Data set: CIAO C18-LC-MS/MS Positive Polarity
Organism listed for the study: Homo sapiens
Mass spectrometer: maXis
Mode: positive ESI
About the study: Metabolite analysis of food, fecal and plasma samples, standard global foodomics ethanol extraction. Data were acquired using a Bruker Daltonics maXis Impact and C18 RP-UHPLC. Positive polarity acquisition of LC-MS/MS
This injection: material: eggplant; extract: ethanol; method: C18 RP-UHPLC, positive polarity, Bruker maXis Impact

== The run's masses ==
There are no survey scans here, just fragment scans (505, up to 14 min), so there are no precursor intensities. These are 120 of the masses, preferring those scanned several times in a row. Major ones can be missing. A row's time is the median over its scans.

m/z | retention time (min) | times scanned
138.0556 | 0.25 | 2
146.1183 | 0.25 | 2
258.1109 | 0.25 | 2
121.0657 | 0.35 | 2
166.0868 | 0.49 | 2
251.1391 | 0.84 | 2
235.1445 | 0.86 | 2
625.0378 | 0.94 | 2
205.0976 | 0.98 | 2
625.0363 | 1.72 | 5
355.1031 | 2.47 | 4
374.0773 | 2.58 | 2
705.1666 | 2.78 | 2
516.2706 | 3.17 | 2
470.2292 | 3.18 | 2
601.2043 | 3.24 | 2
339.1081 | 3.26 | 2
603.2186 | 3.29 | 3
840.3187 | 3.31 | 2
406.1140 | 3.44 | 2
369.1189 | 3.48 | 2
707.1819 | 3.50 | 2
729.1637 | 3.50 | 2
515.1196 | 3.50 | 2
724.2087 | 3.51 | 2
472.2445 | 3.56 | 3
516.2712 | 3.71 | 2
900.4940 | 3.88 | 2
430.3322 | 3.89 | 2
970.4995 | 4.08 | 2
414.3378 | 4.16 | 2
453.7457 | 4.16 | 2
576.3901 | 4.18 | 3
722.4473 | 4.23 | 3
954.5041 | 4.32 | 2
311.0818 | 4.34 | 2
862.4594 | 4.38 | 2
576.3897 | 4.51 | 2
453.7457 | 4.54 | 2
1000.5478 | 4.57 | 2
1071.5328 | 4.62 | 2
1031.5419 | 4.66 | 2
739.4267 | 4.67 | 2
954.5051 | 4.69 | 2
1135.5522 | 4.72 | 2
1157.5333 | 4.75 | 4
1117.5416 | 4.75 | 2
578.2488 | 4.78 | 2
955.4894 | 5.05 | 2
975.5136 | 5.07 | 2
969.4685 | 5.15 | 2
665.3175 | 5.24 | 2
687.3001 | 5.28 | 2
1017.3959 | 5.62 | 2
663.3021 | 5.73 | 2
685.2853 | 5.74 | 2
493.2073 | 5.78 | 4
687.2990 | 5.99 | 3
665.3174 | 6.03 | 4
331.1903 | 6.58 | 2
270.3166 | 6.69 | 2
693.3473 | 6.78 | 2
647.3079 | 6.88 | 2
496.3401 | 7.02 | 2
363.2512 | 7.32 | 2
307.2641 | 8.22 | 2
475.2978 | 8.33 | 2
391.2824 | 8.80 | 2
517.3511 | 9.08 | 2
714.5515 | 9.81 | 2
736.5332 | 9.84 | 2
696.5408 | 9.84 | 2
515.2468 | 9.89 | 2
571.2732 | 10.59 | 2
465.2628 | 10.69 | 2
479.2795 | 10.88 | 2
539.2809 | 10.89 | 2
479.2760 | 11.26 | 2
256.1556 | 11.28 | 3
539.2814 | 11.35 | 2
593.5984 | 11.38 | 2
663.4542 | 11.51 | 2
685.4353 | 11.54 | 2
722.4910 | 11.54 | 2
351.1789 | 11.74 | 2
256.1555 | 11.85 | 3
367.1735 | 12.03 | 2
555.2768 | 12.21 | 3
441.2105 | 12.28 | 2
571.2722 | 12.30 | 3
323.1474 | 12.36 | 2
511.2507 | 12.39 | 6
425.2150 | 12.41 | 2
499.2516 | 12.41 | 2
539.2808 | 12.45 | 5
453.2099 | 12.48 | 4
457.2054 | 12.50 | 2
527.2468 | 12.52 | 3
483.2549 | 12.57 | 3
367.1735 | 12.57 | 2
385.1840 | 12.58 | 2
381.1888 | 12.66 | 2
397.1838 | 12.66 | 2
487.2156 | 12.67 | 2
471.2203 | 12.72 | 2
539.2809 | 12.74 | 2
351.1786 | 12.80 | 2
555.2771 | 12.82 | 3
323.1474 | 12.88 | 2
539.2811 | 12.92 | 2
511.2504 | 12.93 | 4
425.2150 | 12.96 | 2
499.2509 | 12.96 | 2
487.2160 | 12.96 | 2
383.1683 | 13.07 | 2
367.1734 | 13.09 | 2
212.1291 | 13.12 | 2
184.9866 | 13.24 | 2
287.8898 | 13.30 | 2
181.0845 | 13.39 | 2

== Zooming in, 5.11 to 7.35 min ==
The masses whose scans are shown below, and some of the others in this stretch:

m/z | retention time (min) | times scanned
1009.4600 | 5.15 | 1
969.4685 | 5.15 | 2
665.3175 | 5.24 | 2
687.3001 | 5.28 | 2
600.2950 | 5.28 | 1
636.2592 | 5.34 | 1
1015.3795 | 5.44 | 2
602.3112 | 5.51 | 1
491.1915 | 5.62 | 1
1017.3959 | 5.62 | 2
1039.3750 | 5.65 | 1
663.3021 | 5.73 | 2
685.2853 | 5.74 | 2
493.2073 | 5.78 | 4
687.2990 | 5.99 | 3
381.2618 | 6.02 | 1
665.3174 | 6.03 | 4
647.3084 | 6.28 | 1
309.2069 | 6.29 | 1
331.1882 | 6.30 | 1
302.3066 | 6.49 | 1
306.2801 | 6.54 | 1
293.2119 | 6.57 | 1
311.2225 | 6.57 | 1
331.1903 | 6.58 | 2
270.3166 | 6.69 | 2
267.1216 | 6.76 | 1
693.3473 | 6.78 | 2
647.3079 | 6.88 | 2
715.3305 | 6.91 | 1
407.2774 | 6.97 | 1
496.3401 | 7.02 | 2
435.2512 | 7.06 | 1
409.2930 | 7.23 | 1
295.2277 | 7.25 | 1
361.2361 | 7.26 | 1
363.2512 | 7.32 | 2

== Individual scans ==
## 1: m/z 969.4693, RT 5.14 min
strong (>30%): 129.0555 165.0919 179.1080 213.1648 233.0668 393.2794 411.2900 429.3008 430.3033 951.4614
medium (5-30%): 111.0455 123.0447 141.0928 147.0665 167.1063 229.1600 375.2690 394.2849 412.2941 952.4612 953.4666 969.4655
Ion C48H73O20+, likely [M+H]+ of C48H72O20; structure open. Confidence 0.80. Class: Steroids and steroid derivatives.
Peak formulas, by exact mass: 111.0455 C6H7O2+; 129.0555 C6H9O3+; 141.0928 C8H13O2+; 147.0665 C6H11O4+; 165.0919 C10H13O2+; 167.1063 C10H15O2+; 179.1080 C11H15O2+; 213.1648 C16H21+; 229.1600 C16H21O+; 233.0668 C9H13O7+; 375.2690 C27H35O+; 393.2794 C27H37O2+; 411.2900 C27H39O3+; 429.3008 C27H41O4+; 951.4614 C48H71O19+ loss of H2O; 969.4655 C48H73O20+ precursor

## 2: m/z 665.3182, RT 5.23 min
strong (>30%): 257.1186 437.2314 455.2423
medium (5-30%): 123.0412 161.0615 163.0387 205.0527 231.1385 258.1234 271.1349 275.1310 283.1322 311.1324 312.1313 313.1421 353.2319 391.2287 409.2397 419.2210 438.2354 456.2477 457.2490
Tentative composition C34H49O13+. Confidence 0.54.
Peak formulas, by exact mass: 161.0615 C10H9O2+; 163.0387 C9H7O3+; 205.0527 C11H9O4+; 231.1385 C15H19O2+; 257.1186 C16H17O3+; 271.1349 C17H19O3+; 275.1310 C16H19O4+; 283.1322 C18H19O3+; 313.1421 C19H21O4+; 391.2287 C26H31O3+; 409.2397 C26H33O4+; 437.2314 C27H33O5+; 455.2423 C27H35O6+

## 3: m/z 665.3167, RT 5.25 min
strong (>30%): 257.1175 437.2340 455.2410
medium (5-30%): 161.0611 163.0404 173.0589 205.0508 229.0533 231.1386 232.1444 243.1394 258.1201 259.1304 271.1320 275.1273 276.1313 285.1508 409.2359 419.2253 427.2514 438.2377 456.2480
Tentative composition C34H49O13+. Confidence 0.54.
Peak formulas, by exact mass: 161.0611 C10H9O2+; 163.0404 C9H7O3+; 173.0589 C11H9O2+; 205.0508 C11H9O4+; 231.1386 C15H19O2+; 243.1394 C16H19O2+; 257.1175 C16H17O3+; 271.1320 C17H19O3+; 275.1273 C16H19O4+; 285.1508 C18H21O3+; 409.2359 C26H33O4+; 427.2514 C26H35O5+; 437.2340 C27H33O5+; 455.2410 C27H35O6+

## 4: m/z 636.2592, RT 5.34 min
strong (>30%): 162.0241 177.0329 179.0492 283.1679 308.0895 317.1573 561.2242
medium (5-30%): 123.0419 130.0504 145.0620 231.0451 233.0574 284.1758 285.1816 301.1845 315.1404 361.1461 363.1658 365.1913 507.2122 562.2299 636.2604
Tentative composition C30H42N3O10S+. Confidence 0.69. Class: Carboxylic acids and derivatives.
Peak formulas, by exact mass: 130.0504 C5H8NO3+; 145.0620 C5H9N2O3+; 162.0241 C5H8NO3S+; 233.0574 C11H9N2O4+; 284.1758 C17H22N3O+; 285.1816 C14H25N2O4+; 561.2242 C28H37N2O8S+ loss of C2H5NO2; 636.2604 C30H42N3O10S+ precursor

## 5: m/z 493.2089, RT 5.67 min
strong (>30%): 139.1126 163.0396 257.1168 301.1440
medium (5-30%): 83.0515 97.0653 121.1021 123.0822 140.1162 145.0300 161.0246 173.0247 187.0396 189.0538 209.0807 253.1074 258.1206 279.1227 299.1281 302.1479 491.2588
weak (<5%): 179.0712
Low-mass fragments fit 121.1021 C9H13+. Candidate ion formulas, none certain: C26H29N4O6+ 0.27.

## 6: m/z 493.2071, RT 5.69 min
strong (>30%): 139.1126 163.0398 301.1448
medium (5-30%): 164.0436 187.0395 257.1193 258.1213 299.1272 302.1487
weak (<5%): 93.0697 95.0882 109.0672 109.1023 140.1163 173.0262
Candidate ion formulas, none certain: C26H29N4O6+ 0.18.

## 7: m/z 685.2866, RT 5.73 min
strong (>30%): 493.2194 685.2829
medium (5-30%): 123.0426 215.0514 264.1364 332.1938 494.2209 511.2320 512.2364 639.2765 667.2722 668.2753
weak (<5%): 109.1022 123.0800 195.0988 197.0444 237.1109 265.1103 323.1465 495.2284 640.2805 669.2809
Low-mass fragments fit 109.1022 C8H13+.

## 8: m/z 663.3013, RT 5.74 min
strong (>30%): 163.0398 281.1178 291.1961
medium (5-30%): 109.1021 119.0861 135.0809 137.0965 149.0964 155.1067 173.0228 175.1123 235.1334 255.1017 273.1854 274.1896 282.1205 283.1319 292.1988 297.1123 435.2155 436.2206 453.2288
Low-mass fragments fit 109.1021 C8H13+.

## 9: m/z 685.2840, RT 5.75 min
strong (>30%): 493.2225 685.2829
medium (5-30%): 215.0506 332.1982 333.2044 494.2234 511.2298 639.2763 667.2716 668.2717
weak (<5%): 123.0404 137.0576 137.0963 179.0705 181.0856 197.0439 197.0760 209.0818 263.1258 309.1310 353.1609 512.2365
Neutral losses: H2O to 667.2716, CH2O2 to 639.2763. Candidate ion formulas, none certain: C35H42FN2O11+ 0.66; C31H45N2O15+ 0.20. Top candidate: [M+H]+ of C35H41FN2O11. If C35H42FN2O11+: assigned ions: 667.2716 C35H40FN2O10+, 639.2763 C34H40FN2O9+, 512.2365 C25H35FNO9+, 197.0439 C9H9O5+, 181.0856 C10H13O3+, 179.0705 C10H11O3+, 137.0963 C9H13O+, 137.0576 C3H9N2O4+.

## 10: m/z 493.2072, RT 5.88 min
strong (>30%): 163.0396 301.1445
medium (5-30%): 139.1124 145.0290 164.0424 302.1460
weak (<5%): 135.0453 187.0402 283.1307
Candidate ion formulas, none certain: C26H29N4O6+ 0.29.

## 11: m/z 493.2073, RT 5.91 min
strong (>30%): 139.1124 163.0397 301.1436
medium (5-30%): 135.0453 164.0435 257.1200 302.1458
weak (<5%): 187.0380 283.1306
Candidate ion formulas, none certain: C26H29N4O6+ 0.25.

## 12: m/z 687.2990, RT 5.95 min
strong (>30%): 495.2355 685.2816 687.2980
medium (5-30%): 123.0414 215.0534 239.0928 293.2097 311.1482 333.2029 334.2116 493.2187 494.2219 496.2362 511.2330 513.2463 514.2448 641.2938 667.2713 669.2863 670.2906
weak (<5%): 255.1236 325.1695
Neutral losses: H2O to 669.2863, CH2O2 to 641.2938. Candidate ion formulas, none certain: C34H48NaO13+ 0.21.

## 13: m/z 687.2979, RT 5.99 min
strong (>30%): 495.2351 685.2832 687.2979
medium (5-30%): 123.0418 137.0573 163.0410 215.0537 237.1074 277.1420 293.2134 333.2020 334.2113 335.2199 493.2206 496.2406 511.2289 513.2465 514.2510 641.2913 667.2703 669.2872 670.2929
Neutral losses: H2O to 669.2872, CH2O2 to 641.2913. Candidate ion formulas, none certain: C31H47N2O15+ 0.39.

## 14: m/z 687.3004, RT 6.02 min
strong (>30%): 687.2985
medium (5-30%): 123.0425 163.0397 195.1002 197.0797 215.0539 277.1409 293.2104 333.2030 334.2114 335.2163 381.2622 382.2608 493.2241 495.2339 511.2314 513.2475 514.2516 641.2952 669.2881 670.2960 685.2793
Neutral losses: H2O to 669.2881, CH2O2 to 641.2952.

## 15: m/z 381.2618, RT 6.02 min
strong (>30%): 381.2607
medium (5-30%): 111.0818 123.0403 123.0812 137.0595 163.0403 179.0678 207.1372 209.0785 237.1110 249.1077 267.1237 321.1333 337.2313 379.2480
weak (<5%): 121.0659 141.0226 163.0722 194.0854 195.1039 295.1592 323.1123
Ion C20H38NaO5+, likely [M+Na]+ of C20H38O5; structure open. Another ion of the same compound would help confirm this. Confidence 0.77.
Peak formulas, by exact mass: 111.0818 C7H11O+; 121.0659 C8H9O+; 123.0812 C8H11O+; 163.0722 C8H12NaO2+; 179.0678 C8H12NaO3+; 195.1039 C11H15O3+; 209.0785 C9H14NaO4+; 267.1237 C12H20NaO5+; 381.2607 C20H38NaO5+ precursor

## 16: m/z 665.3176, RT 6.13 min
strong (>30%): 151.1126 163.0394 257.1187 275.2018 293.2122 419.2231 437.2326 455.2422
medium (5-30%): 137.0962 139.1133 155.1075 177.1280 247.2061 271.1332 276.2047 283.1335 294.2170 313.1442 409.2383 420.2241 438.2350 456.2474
No confident match or formula.

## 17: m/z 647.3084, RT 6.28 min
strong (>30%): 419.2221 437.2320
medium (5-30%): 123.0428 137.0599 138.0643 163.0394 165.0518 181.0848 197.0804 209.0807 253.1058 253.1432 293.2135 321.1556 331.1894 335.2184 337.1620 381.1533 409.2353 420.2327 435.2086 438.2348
Tentative composition C34H47O12+. Confidence 0.55.
Peak formulas, by exact mass: 137.0599 C8H9O2+; 163.0394 C9H7O3+; 197.0804 C10H13O4+; 209.0807 C11H13O4+; 253.1058 C13H17O5+; 253.1432 C14H21O4+; 293.2135 C18H29O3+; 321.1556 C14H25O8+; 331.1894 C20H27O4+; 337.1620 C25H21O+; 381.1533 C19H25O8+; 409.2353 C26H33O4+; 419.2221 C27H31O4+; 437.2320 C27H33O5+

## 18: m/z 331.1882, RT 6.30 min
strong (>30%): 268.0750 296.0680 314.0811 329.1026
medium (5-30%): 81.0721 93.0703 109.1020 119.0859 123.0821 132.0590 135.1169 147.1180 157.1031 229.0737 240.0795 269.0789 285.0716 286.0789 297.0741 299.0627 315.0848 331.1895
The ion is C18H28NaO4+. Another ion of the same compound would help confirm this. Some main peaks are unassigned, so the spectrum may be mixed.

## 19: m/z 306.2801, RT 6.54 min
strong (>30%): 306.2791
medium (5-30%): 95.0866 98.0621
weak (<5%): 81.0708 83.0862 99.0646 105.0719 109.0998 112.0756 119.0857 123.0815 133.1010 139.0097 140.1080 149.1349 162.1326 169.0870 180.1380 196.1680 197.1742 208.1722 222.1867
Ion C20H36NO+, likely [M+H]+ of C20H35NO; structure open. Confidence 0.88.
Peak formulas, by exact mass: 81.0708 C6H9+; 83.0862 C6H11+; 95.0866 C7H11+; 98.0621 C5H8NO+; 105.0719 C8H9+; 112.0756 C6H10NO+; 119.0857 C9H11+; 123.0815 C8H11O+; 133.1010 C10H13+; 140.1080 C8H14NO+; 149.1349 C11H17+; 180.1380 C11H18NO+; 208.1722 C13H22NO+ loss of C7H14; 222.1867 C14H24NO+ loss of C6H12; 306.2791 C20H36NO+ precursor

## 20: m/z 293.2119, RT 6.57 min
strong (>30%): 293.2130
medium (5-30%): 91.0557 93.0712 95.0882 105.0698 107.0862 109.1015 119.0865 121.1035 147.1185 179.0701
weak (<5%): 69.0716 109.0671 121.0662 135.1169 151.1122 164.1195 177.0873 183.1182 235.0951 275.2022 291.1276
Tentative composition C18H29O3+. Confidence 0.76.
Peak formulas, by exact mass: 69.0716 C5H9+; 91.0557 C7H7+; 93.0712 C7H9+; 105.0698 C8H9+; 107.0862 C8H11+; 109.0671 C7H9O+; 109.1015 C8H13+; 119.0865 C9H11+; 121.0662 C8H9O+; 121.1035 C9H13+; 135.1169 C10H15+; 147.1185 C11H15+; 151.1122 C10H15O+; 179.0701 C10H11O3+; 275.2022 C18H27O2+ loss of H2O; 293.2130 C18H29O3+ precursor

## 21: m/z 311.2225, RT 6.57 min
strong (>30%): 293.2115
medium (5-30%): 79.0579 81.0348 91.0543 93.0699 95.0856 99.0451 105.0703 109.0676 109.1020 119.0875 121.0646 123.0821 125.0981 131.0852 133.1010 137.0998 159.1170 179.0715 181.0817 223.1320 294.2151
The ion is C18H31O4+. Confidence 0.98.
Peak formulas, by exact mass: 81.0348 C5H5O+; 91.0543 C7H7+; 93.0699 C7H9+; 95.0856 C7H11+; 99.0451 C5H7O2+; 105.0703 C8H9+; 109.1020 C8H13+; 119.0875 C9H11+; 121.0646 C8H9O+; 123.0821 C8H11O+; 125.0981 C8H13O+; 131.0852 C10H11+; 133.1010 C10H13+; 159.1170 C12H15+; 223.1320 C13H19O3+ loss of C5H12O; 293.2115 C18H29O3+ loss of H2O

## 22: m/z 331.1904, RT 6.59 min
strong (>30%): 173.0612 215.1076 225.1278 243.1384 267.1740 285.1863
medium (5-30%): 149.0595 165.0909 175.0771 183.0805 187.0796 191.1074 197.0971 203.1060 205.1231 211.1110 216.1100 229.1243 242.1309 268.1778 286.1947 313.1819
[M+H]+ of C20H26O4. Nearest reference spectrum carnosol, CC(C)c1cc2c(c(O)c1O)C13CCCC(C)(C)C1CC2OC3=O; the fit is partial, so an isomer is as likely. Compound class: Lipids and lipid-like molecules / Prenol lipids.
Peak formulas, by exact mass: 149.0595 C9H9O2+; 165.0909 C10H13O2+; 173.0612 C11H9O2+; 175.0771 C11H11O2+; 183.0805 C13H11O+; 191.1074 C12H15O2+; 197.0971 C14H13O+; 203.1060 C13H15O2+; 205.1231 C13H17O2+; 211.1110 C15H15O+; 215.1076 C14H15O2+; 225.1278 C16H17O+; 229.1243 C15H17O2+; 243.1384 C16H19O2+ loss of C4H8O2; 267.1740 C19H23O+ loss of CH2O2 + H2O; 285.1863 C19H25O2+ loss of CH2O2; 313.1819 C20H25O3+ loss of H2O

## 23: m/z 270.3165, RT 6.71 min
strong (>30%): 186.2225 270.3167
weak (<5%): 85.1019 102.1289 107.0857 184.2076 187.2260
The ion is C18H40N+. Confidence 1.00. Class: Organonitrogen compounds.
Peak formulas, by exact mass: 102.1289 C6H16N+; 184.2076 C12H26N+ loss of C6H14; 186.2225 C12H28N+ loss of C6H12; 270.3167 C18H40N+ precursor

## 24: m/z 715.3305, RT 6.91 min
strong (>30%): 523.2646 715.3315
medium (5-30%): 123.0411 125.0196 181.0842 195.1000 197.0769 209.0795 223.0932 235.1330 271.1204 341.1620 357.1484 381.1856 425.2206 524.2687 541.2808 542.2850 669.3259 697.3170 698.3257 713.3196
Neutral losses: H2O to 697.3170, CH2O2 to 669.3259.

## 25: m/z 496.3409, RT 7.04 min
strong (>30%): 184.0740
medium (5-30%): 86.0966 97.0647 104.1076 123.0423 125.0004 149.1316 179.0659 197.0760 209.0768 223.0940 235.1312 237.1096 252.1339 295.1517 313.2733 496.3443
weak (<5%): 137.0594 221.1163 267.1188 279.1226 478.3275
Fragments are those of a lysophosphatidylcholine. Mass fits LPC 16:0, C24H50NO7P, as [M+H]+.
Peak formulas, by exact mass: 86.0966 C5H12N+; 97.0647 C6H9O+; 104.1076 C5H14NO+; 125.0004 C2H6O4P+; 137.0594 C8H9O2+; 184.0740 C5H15NO4P+; 221.1163 C13H17O3+; 313.2733 C19H37O3+; 478.3275 C24H49NO6P+ loss of H2O; 496.3443 C24H51NO7P+ precursor

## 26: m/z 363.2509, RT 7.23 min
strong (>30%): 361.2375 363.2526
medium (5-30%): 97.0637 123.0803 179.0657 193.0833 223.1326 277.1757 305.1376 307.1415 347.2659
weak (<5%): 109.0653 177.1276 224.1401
Candidate ion formulas, none certain: C17H35N2O6+ 0.41.

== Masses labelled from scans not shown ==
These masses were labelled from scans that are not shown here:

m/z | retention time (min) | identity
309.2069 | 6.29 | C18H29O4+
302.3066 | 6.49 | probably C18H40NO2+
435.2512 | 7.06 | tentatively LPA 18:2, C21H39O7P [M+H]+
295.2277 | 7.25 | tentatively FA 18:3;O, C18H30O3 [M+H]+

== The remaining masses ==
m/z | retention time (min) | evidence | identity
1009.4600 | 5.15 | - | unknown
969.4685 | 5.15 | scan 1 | probably C48H72O20 [M+H]+
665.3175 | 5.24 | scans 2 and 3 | tentatively C34H49O13+
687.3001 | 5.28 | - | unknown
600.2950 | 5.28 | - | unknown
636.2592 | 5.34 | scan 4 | tentatively C30H42N3O10S+
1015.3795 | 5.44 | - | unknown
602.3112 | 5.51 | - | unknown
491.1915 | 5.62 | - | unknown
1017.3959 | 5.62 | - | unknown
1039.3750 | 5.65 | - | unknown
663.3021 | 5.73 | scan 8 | unknown
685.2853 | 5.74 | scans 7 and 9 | unknown
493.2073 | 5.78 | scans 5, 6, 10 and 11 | unknown
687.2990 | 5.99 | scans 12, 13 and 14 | unknown
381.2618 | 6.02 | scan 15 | probably C20H38O5 [M+Na]+
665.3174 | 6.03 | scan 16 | unknown
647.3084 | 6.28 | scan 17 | tentatively C34H47O12+
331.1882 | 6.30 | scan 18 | probably C18H28NaO4+ (the spectrum may be mixed)
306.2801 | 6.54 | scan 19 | probably C20H35NO [M+H]+
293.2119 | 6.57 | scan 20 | tentatively C18H29O3+
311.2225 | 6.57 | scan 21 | C18H31O4+
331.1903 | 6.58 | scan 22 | tentatively carnosol or an isomer, C20H26O4 [M+H]+
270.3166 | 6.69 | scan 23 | C18H40N+
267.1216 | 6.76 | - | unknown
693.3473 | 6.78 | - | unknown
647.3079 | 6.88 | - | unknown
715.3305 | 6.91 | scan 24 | unknown
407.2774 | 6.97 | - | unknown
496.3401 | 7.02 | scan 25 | LPC 16:0, C24H50NO7P [M+H]+
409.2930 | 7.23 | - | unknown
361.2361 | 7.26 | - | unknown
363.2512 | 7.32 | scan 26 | unknown